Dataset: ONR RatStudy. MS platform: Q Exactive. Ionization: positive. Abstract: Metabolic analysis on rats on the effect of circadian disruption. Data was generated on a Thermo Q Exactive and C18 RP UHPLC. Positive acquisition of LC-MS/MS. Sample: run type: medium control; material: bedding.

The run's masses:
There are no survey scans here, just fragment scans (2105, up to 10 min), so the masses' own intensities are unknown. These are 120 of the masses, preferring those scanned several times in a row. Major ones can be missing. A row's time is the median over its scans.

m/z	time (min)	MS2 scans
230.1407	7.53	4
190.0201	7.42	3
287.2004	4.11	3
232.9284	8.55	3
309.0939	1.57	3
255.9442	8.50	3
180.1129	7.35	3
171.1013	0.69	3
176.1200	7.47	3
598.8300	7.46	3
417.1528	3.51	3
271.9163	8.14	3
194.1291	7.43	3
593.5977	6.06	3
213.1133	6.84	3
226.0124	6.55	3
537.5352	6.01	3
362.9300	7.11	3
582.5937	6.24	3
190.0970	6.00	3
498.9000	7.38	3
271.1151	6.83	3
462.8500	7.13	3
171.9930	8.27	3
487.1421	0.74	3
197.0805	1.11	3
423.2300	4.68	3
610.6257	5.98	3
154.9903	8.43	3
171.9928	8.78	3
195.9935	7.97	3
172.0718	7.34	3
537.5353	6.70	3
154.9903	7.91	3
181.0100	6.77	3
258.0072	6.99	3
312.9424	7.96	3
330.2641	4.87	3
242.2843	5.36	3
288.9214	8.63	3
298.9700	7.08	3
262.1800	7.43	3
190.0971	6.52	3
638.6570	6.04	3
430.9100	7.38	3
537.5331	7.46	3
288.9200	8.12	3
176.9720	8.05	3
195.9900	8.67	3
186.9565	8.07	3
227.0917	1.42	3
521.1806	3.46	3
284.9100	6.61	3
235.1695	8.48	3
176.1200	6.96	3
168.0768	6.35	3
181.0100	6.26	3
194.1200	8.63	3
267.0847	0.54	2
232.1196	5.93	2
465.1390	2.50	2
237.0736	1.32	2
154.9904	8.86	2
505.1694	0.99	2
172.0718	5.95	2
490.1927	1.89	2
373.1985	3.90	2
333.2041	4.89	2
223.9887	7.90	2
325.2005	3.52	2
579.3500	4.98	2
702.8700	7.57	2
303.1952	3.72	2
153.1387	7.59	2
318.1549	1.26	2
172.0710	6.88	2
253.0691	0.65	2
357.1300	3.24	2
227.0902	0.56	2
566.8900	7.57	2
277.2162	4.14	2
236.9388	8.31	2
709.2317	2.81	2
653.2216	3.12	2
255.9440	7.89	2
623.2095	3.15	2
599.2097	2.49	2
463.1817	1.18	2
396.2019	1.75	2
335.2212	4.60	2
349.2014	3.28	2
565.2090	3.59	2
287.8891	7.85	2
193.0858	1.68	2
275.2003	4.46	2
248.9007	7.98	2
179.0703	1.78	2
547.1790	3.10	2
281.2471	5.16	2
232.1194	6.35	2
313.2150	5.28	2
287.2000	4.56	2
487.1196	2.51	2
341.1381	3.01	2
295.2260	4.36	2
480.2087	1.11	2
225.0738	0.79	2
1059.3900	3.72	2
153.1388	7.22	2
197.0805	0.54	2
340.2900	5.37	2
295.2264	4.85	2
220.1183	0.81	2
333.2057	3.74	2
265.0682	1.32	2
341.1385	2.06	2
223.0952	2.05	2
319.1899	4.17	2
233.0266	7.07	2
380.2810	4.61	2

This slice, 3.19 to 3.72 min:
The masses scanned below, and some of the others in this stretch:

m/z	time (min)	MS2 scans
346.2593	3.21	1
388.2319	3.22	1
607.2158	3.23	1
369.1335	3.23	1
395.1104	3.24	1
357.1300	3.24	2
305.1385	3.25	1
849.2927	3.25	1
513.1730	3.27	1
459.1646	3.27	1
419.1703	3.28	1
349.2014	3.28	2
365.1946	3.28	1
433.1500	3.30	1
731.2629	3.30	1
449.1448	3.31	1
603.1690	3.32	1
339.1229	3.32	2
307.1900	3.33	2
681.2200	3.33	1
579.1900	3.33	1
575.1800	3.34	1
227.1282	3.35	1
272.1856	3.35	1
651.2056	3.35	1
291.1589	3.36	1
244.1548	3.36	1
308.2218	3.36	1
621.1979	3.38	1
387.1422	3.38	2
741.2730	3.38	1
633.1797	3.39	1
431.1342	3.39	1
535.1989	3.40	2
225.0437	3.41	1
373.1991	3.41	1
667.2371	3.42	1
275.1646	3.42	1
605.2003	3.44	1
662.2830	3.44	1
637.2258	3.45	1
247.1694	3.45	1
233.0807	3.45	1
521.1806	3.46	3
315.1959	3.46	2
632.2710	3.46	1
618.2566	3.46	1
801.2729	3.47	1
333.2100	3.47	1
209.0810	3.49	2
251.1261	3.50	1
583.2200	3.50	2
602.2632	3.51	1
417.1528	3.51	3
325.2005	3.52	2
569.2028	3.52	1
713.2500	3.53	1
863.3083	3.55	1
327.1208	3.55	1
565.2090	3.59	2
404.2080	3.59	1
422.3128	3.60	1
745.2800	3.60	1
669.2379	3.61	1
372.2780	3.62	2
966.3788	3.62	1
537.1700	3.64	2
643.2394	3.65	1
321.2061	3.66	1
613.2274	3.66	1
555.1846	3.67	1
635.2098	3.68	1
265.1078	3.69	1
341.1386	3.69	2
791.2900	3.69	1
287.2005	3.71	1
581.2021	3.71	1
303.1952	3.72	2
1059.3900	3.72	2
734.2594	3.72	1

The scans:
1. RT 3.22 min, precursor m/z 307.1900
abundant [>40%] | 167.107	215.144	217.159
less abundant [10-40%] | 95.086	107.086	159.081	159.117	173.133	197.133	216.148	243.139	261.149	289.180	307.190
The ion is C18H27O4+.
Peak assignments:
95.086 C7H11+
107.086 C8H11+
159.081 C11H11O+
159.117 C12H15+
167.107 C10H15O2+
173.133 C13H17+
197.133 C15H17+
215.144 C15H19O+ loss of C3H8O3
217.159 C15H21O+ loss of C3H6O3
243.139 C16H19O2+
261.149 C16H21O3+ loss of C2H6O
289.180 C18H25O3+ loss of H2O
307.190 C18H27O4+ precursor

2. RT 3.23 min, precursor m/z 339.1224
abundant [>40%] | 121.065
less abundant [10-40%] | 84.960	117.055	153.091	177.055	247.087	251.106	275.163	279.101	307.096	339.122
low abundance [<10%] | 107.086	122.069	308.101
Tentative composition C20H19O5+.
Peak assignments:
107.086 C8H11+
117.055 C5H9O3+
121.065 C8H9O+
153.091 C9H13O2+
177.055 C10H9O3+
251.106 C17H15O2+ loss of C3H4O3
279.101 C18H15O3+ loss of C2H4O2
307.096 C19H15O4+ loss of CH4O
339.122 C20H19O5+ precursor

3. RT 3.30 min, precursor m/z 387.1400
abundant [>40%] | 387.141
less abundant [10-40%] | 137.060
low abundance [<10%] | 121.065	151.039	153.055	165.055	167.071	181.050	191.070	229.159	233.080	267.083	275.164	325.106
Candidate ion formulas, none certain: C19H24NaO7+, score 0.16.

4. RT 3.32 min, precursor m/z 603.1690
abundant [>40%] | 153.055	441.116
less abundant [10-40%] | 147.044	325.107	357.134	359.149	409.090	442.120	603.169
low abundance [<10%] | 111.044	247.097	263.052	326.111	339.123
Likely formula C27H32O14 ([M+Na]+, ion C27H32NaO14+).
Peak assignments:
111.044 C6H7O2+
147.044 C9H7O2+
153.055 C8H9O3+
247.097 C14H15O4+
263.052 C11H12NaO6+
339.123 C20H19O5+
357.134 C20H21O6+
359.149 C20H23O6+
409.090 C20H18NaO8+
441.116 C21H22NaO9+
603.169 C27H32NaO14+ precursor

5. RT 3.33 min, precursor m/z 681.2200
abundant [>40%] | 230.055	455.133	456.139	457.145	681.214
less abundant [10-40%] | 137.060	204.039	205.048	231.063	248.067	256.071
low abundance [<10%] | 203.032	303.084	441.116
Likely formula C33H38O14 ([M+Na]+, ion C33H38NaO14+).
Peak assignments:
137.060 C8H9O2+
203.032 C9H8NaO4+
204.039 C9H9NaO4+•
205.048 C9H10NaO4+
230.055 C11H11NaO4+•
231.063 C11H12NaO4+
256.071 C13H13NaO4+•
303.084 C14H16NaO6+
456.139 C22H25NaO9+•
681.214 C33H38NaO14+ precursor

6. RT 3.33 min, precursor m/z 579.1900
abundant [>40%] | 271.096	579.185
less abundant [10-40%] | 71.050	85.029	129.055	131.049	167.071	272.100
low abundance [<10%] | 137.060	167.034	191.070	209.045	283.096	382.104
Low-mass fragments fit 85.029 C4H5O2+, 71.050 C4H7O+.

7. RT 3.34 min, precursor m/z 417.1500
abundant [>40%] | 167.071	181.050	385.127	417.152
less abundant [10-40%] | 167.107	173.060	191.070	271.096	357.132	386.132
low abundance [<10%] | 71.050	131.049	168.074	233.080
Likely formula C20H26O8 ([M+Na]+, ion C20H26NaO8+). A better scan would help confirm this.
Peak assignments:
71.050 C4H7O+
131.049 C9H7O+
167.071 C9H11O3+
167.107 C10H15O2+
173.060 C11H9O2+
181.050 C9H9O4+
191.070 C11H11O3+
233.080 C13H13O4+
357.132 C18H22NaO6+ loss of C2H4O2
385.127 C19H22NaO7+ loss of CH4O
417.152 C20H26NaO8+ precursor

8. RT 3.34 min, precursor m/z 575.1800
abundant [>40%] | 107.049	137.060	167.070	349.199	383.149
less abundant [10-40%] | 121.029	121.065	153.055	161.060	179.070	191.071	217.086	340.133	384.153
Low-mass fragments fit 153.055 C8H9O3+, 121.065 C8H9O+.

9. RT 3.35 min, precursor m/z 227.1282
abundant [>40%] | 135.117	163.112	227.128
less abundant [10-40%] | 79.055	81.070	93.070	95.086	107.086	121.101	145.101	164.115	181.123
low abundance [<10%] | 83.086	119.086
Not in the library, but it fragments like Dodecanedioic acid (O=C(O)CCCCCCCCCCC(=O)O) offset by -4.0313 = -H4. So [M+H]+ of C12H18O4. Treat the relationship as a lead only.
Peak assignments:
79.055 C6H7+
81.070 C6H9+
83.086 C6H11+
93.070 C7H9+
95.086 C7H11+
107.086 C8H11+
119.086 C9H11+
121.101 C9H13+
135.117 C10H15+ loss of C2H4O4
145.101 C11H13+
163.112 C11H15O+ loss of CH2O2 + H2O
181.123 C11H17O2+ loss of CH2O2
227.128 C12H19O4+ precursor

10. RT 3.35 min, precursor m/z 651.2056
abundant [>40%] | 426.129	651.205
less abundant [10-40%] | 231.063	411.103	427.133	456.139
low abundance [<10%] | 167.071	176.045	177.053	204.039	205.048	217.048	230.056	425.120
Likely formula C32H36O13 ([M+Na]+, ion C32H36NaO13+).
Peak assignments:
167.071 C9H11O3+
177.053 C8H10NaO3+
205.048 C9H10NaO4+
217.048 C10H10NaO4+
231.063 C11H12NaO4+
411.103 C20H20NaO8+
425.120 C21H22NaO8+
651.205 C32H36NaO13+ precursor

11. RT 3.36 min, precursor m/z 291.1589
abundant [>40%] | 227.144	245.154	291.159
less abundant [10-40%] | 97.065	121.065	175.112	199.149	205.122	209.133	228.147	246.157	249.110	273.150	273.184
Likely formula C17H22O4 ([M+H]+, ion C17H23O4+).
Peak assignments:
97.065 C6H9O+
121.065 C8H9O+
175.112 C12H15O+
199.149 C15H19+ loss of C2H4O4
205.122 C13H17O2+ loss of C4H6O2
209.133 C16H17+
227.144 C16H19O+ loss of CH2O2 + H2O
245.154 C16H21O2+ loss of CH2O2
273.150 C17H21O3+ loss of H2O
291.159 C17H23O4+ precursor

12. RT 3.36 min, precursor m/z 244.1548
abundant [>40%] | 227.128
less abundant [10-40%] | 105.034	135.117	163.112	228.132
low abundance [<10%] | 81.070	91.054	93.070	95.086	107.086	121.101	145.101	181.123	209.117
Comes out with scan 9, and together they fit one molecule, C12H18O4, as [M+H]+ there and [M+NH4]+ here. So this ion is probably C12H22NO4+.
Peak assignments:
81.070 C6H9+
91.054 C7H7+
93.070 C7H9+
95.086 C7H11+
105.034 C7H5O+
107.086 C8H11+
121.101 C9H13+
135.117 C10H15+
145.101 C11H13+
163.112 C11H15O+
181.123 C11H17O2+ loss of CH5NO2
209.117 C12H17O3+ loss of H2O + NH3
227.128 C12H19O4+ loss of NH3

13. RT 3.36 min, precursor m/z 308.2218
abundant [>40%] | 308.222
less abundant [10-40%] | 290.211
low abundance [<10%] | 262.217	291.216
Likely formula C18H29NO3 ([M+H]+, ion C18H30NO3+).
Candidates for C18H29NO3 [M+H]+, with the chance of each:
1-hydroxy-12-(5-hydroxy-6-methylpyridin-2-yl)dodecan-6-one, Cc1nc(CCCCCCC(=O)CCCCCO)ccc1O (0.06)
12-(4-hydroxyanilino)dodecanoic acid, O=C(O)CCCCCCCCCCCNc1ccc(O)cc1 (0.04)
O=C(O)CC1(CN2CC3(CCCCC3)CC2=O)CCCCC1 (0.03)
none of these (0.87)
Peak assignments:
262.217 C17H28NO+ loss of CH2O2
290.211 C18H28NO2+ loss of H2O
308.222 C18H30NO3+ precursor

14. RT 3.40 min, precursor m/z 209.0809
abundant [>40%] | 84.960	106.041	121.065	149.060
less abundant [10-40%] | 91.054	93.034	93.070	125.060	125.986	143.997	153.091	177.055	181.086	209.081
The ion is C11H13O4+.
Peak assignments:
91.054 C7H7+
93.034 C6H5O+
93.070 C7H9+
106.041 C7H6O+•
121.065 C8H9O+ loss of C3H4O3
125.060 C7H9O2+ loss of C4H4O2
149.060 C9H9O2+ loss of C2H4O2
153.091 C9H13O2+ loss of C2O2
177.055 C10H9O3+ loss of CH4O
181.086 C10H13O3+ loss of CO
209.081 C11H13O4+ precursor

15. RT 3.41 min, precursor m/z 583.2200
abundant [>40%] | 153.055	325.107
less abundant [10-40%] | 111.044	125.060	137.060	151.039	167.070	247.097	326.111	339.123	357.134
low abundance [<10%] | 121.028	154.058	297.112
Tentative composition C31H35O11+.
Peak assignments:
111.044 C6H7O2+
121.028 C7H5O2+
125.060 C7H9O2+
137.060 C8H9O2+
151.039 C8H7O3+
153.055 C8H9O3+
167.070 C9H11O3+
247.097 C14H15O4+
297.112 C18H17O4+
325.107 C19H17O5+
339.123 C20H19O5+
357.134 C20H21O6+

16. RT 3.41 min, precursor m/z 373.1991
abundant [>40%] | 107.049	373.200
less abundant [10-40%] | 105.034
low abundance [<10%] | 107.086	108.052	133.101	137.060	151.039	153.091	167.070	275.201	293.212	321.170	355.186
Likely formula C20H30O5 ([M+Na]+, ion C20H30NaO5+).
Peak assignments:
105.034 C7H5O+
107.049 C7H7O+
107.086 C8H11+
133.101 C10H13+
137.060 C8H9O2+
151.039 C8H7O3+
153.091 C9H13O2+
167.070 C9H11O3+
275.201 C18H27O2+ loss of C2H3NaO3
293.212 C18H29O3+ loss of C2HNaO2
321.170 C18H25O5+ loss of C2H5Na
355.186 C20H28NaO4+ loss of H2O
373.200 C20H30NaO5+ precursor

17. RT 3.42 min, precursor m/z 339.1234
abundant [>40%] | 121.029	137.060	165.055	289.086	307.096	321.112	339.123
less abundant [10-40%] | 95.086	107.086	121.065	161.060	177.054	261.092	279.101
The ion is C20H19O5+.
Peak assignments:
95.086 C7H11+
107.086 C8H11+
121.029 C7H5O2+
121.065 C8H9O+
137.060 C8H9O2+
161.060 C10H9O2+
165.055 C9H9O3+
177.054 C10H9O3+
261.092 C18H13O2+ loss of C2H6O3
279.101 C18H15O3+ loss of C2H4O2
289.086 C19H13O3+
307.096 C19H15O4+ loss of CH4O
321.112 C20H17O4+ loss of H2O
339.123 C20H19O5+ precursor

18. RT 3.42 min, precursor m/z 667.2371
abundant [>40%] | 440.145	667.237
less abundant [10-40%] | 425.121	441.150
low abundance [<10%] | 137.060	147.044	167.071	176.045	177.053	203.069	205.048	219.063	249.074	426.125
[M+Na]+ of C33H40O13; a weak lead is COc1cc(C(O)C(CO)Oc2c(OC)cc(C3OCC4C(c5cc(OC)c(O)c(OC)c5)OCC34)cc2OC)cc(OC)c1O or something close to it.
Candidates for C33H40O13 [M+Na]+, with the chance of each:
COc1cc(C(O)C(CO)Oc2c(OC)cc(C3OCC4C(c5cc(OC)c(O)c(OC)c5)OCC34)cc2OC)cc(OC)c1O (0.32)
COc1cc(C2OCC3C(c4cc(OC)c(OC(CO)C(O)c5ccc(OC)c(O)c5OC)c(OC)c4)OCC23)cc(OC)c1O (0.21)
none of these (0.47)
Peak assignments:
137.060 C8H9O2+
147.044 C9H7O2+
177.053 C8H10NaO3+
203.069 C10H12NaO3+
205.048 C9H10NaO4+
219.063 C10H12NaO4+
249.074 C11H14NaO5+
667.237 C33H40NaO13+ precursor

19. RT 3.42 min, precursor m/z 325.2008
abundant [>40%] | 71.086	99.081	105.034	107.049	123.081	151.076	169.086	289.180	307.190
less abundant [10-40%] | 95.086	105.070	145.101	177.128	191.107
The ion is C18H29O5+.
Peak assignments:
71.086 C5H11+
95.086 C7H11+
99.081 C6H11O+
105.034 C7H5O+
105.070 C8H9+
107.049 C7H7O+
123.081 C8H11O+
145.101 C11H13+
151.076 C9H11O2+
169.086 C9H13O3+
177.128 C12H17O+
191.107 C12H15O2+
289.180 C18H25O3+ loss of 2 H2O
307.190 C18H27O4+ loss of H2O

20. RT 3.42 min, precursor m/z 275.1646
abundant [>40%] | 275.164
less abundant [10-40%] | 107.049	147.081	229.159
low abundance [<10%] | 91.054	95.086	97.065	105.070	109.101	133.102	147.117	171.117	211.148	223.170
The ion is C17H23O3+.
Peak assignments:
91.054 C7H7+
95.086 C7H11+
97.065 C6H9O+
105.070 C8H9+
107.049 C7H7O+
109.101 C8H13+
133.102 C10H13+
147.081 C10H11O+
147.117 C11H15+
171.117 C13H15+
211.148 C16H19+ loss of CH2O2 + H2O
229.159 C16H21O+ loss of CH2O2
275.164 C17H23O3+ precursor

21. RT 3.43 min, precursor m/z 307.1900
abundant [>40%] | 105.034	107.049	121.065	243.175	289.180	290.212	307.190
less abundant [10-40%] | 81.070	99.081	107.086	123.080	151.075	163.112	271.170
Tentative composition C18H27O4+.
Peak assignments:
81.070 C6H9+
99.081 C6H11O+
105.034 C7H5O+
107.049 C7H7O+
107.086 C8H11+
121.065 C8H9O+
123.080 C8H11O+
151.075 C9H11O2+
163.112 C11H15O+
243.175 C17H23O+ loss of CH2O2 + H2O
271.170 C18H23O2+ loss of 2 H2O
289.180 C18H25O3+ loss of H2O
307.190 C18H27O4+ precursor

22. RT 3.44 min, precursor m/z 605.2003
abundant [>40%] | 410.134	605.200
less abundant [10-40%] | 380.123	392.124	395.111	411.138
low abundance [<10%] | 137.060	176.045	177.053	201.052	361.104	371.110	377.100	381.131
Likely formula C31H34O11 ([M+Na]+, ion C31H34NaO11+).
Candidates for C31H34O11 [M+Na]+, with the chance of each:
COc1cc(C(=O)C(CO)Oc2c(OC)cc(C3Oc4c(OC)cc(C=CCO)cc4C3CO)cc2OC)ccc1O (in silico) (0.18)
none of these (0.82)
Peak assignments:
137.060 C8H9O2+
177.053 C8H10NaO3+
201.052 C10H10NaO3+
361.104 C20H18NaO5+
371.110 C18H20NaO7+
377.100 C20H18NaO6+
380.123 C20H21NaO6+•
381.131 C20H22NaO6+
605.200 C31H34NaO11+ precursor

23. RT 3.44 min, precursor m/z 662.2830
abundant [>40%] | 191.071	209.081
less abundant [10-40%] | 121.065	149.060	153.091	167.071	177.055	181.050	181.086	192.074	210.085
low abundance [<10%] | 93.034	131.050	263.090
Comes out with scan 18, and together they fit one molecule, C33H40O13, as [M+Na]+ there and [M+NH4]+ here. That would make the ion C33H44NO13+.
Peak assignments:
93.034 C6H5O+
121.065 C8H9O+
131.050 C9H7O+
149.060 C9H9O2+
153.091 C9H13O2+
167.071 C9H11O3+
177.055 C10H9O3+
181.050 C9H9O4+
181.086 C10H13O3+
191.071 C11H11O3+
209.081 C11H13O4+
263.090 C14H15O5+

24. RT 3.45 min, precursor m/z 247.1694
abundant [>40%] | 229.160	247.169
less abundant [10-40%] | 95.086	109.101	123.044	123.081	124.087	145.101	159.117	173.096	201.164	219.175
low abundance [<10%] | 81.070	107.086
The ion is C16H23O2+.
Peak assignments:
81.070 C6H9+
95.086 C7H11+
107.086 C8H11+
109.101 C8H13+
123.044 C7H7O2+
123.081 C8H11O+
145.101 C11H13+
159.117 C12H15+ loss of C4H8O2
173.096 C12H13O+ loss of C4H10O
201.164 C15H21+ loss of CH2O2
219.175 C15H23O+ loss of CO
229.160 C16H21O+ loss of H2O
247.169 C16H23O2+ precursor

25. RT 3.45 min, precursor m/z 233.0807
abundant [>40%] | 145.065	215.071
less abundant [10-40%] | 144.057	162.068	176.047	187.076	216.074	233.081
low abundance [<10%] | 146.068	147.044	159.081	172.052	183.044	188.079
Likely formula C13H12O4 ([M+H]+, ion C13H13O4+).
Peak assignments:
144.057 C10H8O+•
145.065 C10H9O+ loss of C3H4O3
147.044 C9H7O2+ loss of C4H6O2
159.081 C11H11O+ loss of C2H2O3
162.068 C10H10O2+•
176.047 C10H8O3+•
183.044 C12H7O2+
187.076 C12H11O2+ loss of CH2O2
215.071 C13H11O3+ loss of H2O
233.081 C13H13O4+ precursor

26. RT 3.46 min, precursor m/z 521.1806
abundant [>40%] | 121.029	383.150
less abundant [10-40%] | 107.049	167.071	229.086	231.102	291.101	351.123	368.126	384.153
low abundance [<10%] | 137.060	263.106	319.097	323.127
Likely formula C29H28O9 ([M+H]+, ion C29H29O9+).
Peak assignments:
107.049 C7H7O+
121.029 C7H5O2+
137.060 C8H9O2+
167.071 C9H11O3+
229.086 C14H13O3+
231.102 C14H15O3+
263.106 C18H15O2+
291.101 C19H15O3+
319.097 C20H15O4+
323.127 C20H19O4+
351.123 C21H19O5+
368.126 C21H20O6+•
383.150 C22H23O6+

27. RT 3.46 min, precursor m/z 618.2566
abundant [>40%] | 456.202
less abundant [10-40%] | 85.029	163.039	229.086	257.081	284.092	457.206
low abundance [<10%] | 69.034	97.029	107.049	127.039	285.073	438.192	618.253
Losses from the precursor: C6H10O5 to 456.202. Low-mass fragments fit 85.029 C4H5O2+.

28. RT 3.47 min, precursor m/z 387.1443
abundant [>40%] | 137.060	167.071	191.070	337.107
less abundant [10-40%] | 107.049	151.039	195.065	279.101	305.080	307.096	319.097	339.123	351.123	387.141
The ion is C21H23O7+.
Peak assignments:
107.049 C7H7O+
137.060 C8H9O2+
151.039 C8H7O3+
167.071 C9H11O3+
191.070 C11H11O3+
195.065 C10H11O4+
279.101 C18H15O3+
305.080 C19H13O4+
307.096 C19H15O4+
319.097 C20H15O4+
337.107 C20H17O5+
339.123 C20H19O5+ loss of CH4O2
351.123 C21H19O5+ loss of 2 H2O
387.141 C21H23O7+ precursor

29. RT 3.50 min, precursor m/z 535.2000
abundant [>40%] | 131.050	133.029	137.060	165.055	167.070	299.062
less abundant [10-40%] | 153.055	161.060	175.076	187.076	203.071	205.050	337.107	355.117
Unknown.

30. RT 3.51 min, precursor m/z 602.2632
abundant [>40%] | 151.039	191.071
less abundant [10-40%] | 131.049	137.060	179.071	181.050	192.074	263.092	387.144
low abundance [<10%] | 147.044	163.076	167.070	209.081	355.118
[M+NH4]+ of C31H36O11; a weak lead is COc1ccc(C2OCC3C(c4cc(OC)c(OC(CO)C(O)c5ccc(O)c(OC)c5)c(OC)c4)OCC23)cc1O or something close to it.
Peak assignments:
131.049 C9H7O+
137.060 C8H9O2+
147.044 C9H7O2+
151.039 C8H7O3+
163.076 C10H11O2+
167.070 C9H11O3+
179.071 C10H11O3+
181.050 C9H9O4+
191.071 C11H11O3+
209.081 C11H13O4+
263.092 C14H15O5+
355.118 C20H19O6+
387.144 C21H23O7+

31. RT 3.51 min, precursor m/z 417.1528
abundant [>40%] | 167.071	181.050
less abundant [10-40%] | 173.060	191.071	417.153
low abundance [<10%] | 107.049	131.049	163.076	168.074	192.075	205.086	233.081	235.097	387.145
The ion is C22H25O8+.
Peak assignments:
107.049 C7H7O+
131.049 C9H7O+
167.071 C9H11O3+
173.060 C11H9O2+
181.050 C9H9O4+
191.071 C11H11O3+
233.081 C13H13O4+
235.097 C13H15O4+
387.145 C21H23O7+ loss of CH2O
417.153 C22H25O8+ precursor

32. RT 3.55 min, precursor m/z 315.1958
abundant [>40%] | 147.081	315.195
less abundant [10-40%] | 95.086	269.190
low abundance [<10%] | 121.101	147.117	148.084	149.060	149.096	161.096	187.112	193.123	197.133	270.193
Comes out with scan 16, and the two masses fit one molecule, C20H30O5, as [M+Na]+ there and [M+H-2H2O]+ here. That would make the ion C20H27O3+.
Peak assignments:
95.086 C7H11+
121.101 C9H13+
147.081 C10H11O+
147.117 C11H15+
149.060 C9H9O2+
149.096 C10H13O+
161.096 C11H13O+
187.112 C13H15O+
193.123 C12H17O2+
197.133 C15H17+
269.190 C19H25O+ loss of CH2O2
315.195 C20H27O3+ precursor

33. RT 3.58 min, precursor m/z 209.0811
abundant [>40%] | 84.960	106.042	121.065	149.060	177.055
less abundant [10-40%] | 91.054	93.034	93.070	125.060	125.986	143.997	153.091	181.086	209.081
The ion is C11H13O4+.
Peak assignments:
91.054 C7H7+
93.034 C6H5O+
93.070 C7H9+
106.042 C7H6O+•
121.065 C8H9O+ loss of C3H4O3
125.060 C7H9O2+ loss of C4H4O2
149.060 C9H9O2+ loss of C2H4O2
153.091 C9H13O2+ loss of C2O2
177.055 C10H9O3+ loss of CH4O
181.086 C10H13O3+ loss of CO
209.081 C11H13O4+ precursor

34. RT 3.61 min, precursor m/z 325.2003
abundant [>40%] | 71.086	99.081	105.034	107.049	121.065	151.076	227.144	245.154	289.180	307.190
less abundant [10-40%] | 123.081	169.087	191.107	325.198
The ion is C18H29O5+.
Peak assignments:
71.086 C5H11+
99.081 C6H11O+
105.034 C7H5O+
107.049 C7H7O+
121.065 C8H9O+
123.081 C8H11O+
151.076 C9H11O2+
169.087 C9H13O3+
191.107 C12H15O2+
227.144 C16H19O+
245.154 C16H21O2+
289.180 C18H25O3+ loss of 2 H2O
307.190 C18H27O4+ loss of H2O
325.198 C18H29O5+ precursor

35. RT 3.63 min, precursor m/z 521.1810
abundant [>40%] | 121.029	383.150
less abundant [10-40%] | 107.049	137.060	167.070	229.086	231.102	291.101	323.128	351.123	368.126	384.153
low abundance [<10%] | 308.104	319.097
Likely formula C29H28O9 ([M+H]+, ion C29H29O9+).
Peak assignments:
107.049 C7H7O+
121.029 C7H5O2+
137.060 C8H9O2+
167.070 C9H11O3+
229.086 C14H13O3+
231.102 C14H15O3+
291.101 C19H15O3+
319.097 C20H15O4+
323.128 C20H19O4+
351.123 C21H19O5+
368.126 C21H20O6+•
383.150 C22H23O6+

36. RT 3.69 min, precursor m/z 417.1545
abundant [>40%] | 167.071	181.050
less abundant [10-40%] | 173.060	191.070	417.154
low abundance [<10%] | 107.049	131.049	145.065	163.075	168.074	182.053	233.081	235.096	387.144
The ion is C22H25O8+.
Peak assignments:
107.049 C7H7O+
131.049 C9H7O+
145.065 C10H9O+
163.075 C10H11O2+
167.071 C9H11O3+
173.060 C11H9O2+
181.050 C9H9O4+
191.070 C11H11O3+
233.081 C13H13O4+
235.096 C13H15O4+
387.144 C21H23O7+ loss of CH2O
417.154 C22H25O8+ precursor

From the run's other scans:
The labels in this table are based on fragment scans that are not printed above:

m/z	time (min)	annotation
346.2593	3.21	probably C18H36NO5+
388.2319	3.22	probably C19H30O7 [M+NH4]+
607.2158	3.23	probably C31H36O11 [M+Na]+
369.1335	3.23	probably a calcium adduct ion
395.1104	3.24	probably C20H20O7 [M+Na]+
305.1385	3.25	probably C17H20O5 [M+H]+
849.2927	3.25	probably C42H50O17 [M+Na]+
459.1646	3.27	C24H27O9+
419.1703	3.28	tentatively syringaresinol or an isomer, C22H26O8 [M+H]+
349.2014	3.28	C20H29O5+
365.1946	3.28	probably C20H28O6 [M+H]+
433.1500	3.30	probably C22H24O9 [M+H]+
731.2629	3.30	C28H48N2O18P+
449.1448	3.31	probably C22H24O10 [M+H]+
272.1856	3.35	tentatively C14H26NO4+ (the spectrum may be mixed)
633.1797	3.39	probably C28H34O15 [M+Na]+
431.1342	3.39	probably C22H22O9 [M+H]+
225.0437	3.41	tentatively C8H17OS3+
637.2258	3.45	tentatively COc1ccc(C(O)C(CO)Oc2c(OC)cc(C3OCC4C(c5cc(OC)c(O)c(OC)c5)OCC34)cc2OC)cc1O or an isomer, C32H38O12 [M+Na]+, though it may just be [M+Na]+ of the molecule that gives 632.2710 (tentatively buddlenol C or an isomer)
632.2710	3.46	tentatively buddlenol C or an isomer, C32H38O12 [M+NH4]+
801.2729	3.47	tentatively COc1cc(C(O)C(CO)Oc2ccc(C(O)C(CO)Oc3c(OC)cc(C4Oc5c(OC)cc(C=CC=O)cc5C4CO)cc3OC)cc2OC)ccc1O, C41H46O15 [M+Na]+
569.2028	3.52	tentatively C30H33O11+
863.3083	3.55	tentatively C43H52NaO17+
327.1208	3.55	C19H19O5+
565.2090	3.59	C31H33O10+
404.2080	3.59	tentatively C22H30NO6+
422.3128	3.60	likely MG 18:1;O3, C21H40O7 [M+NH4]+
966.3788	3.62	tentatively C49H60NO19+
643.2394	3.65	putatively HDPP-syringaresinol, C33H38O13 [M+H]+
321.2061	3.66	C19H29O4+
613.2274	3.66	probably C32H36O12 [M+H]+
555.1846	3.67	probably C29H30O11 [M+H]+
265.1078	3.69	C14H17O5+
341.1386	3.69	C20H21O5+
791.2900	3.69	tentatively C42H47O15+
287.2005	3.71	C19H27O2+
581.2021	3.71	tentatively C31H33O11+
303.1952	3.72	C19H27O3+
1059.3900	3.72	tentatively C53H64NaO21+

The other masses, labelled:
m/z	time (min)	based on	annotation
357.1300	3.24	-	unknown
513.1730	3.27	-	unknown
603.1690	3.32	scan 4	probably C27H32O14 [M+Na]+
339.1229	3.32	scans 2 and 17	tentatively C20H19O5+
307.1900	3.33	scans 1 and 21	C18H27O4+
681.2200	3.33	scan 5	probably C33H38O14 [M+Na]+
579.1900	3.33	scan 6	unknown
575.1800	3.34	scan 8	unknown
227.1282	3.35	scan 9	probably C12H18O4 [M+H]+
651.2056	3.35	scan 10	probably C32H36O13 [M+Na]+
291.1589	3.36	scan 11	probably C17H22O4 [M+H]+
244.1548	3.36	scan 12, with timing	probably [M+NH4]+ of the molecule that gives 227.1282 (C12H18O4)
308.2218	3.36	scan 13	probably C18H29NO3 [M+H]+
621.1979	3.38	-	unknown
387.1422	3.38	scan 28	C21H23O7+
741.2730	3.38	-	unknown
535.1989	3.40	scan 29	unknown
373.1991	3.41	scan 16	probably C20H30O5 [M+Na]+
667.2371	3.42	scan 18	tentatively COc1cc(C(O)C(CO)Oc2c(OC)cc(C3OCC4C(c5cc(OC)c(O)c(OC)c5)OCC34)cc2OC)cc(OC)c1O or an isomer, C33H40O13 [M+Na]+
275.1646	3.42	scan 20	C17H23O3+
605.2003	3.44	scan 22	probably C31H34O11 [M+Na]+
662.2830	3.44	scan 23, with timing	probably [M+NH4]+ of the molecule that gives 667.2371 (C33H40O13)
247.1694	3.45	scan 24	C16H23O2+
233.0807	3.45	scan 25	probably C13H12O4 [M+H]+
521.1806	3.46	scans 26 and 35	probably C29H28O9 [M+H]+
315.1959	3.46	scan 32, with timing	probably [M+H-2H2O]+ of the molecule that gives 373.1991 (C20H30O5)
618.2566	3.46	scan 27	unknown
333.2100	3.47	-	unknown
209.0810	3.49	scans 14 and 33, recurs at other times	C11H13O4+ (perhaps background, or a peak's tail)
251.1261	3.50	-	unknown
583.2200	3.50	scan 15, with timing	probably [M+H]+ of the molecule that gives 605.2003 (C31H34O11)
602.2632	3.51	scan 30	tentatively COc1ccc(C2OCC3C(c4cc(OC)c(OC(CO)C(O)c5ccc(O)c(OC)c5)c(OC)c4)OCC23)cc1O or an isomer, C31H36O11 [M+NH4]+
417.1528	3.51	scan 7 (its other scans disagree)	probably C20H26O8 [M+Na]+
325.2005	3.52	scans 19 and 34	C18H29O5+
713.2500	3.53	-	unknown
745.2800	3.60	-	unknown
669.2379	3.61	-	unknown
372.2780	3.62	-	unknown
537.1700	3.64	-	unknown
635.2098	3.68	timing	probably [M+Na]+ of the molecule that gives 613.2274 (C32H36O12)
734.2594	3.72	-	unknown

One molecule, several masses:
- At 3.35 min, 2 masses probably come from one molecule, C12H18O4: 227.1282 [M+H]+ and 244.1548 [M+NH4]+.
- At 3.41 min, 2 masses probably come from one molecule, C20H30O5: 373.1991 [M+Na]+ and 315.1959 [M+H-2H2O]+.
- At 3.42 min, 2 masses probably come from one molecule, tentatively COc1cc(C(O)C(CO)Oc2c(OC)cc(C3OCC4C(c5cc(OC)c(O)c(OC)c5)OCC34)cc2OC)cc(OC)c1O or an isomer (C33H40O13): 667.2371 [M+Na]+ and 662.2830 [M+NH4]+.
- At 3.44 min, 2 masses probably come from one molecule, C31H34O11: 605.2003 [M+Na]+ and 583.2200 [M+H]+.
- At 3.66 min, 2 masses probably come from one molecule, C32H36O12: 613.2274 [M+H]+ and 635.2098 [M+Na]+.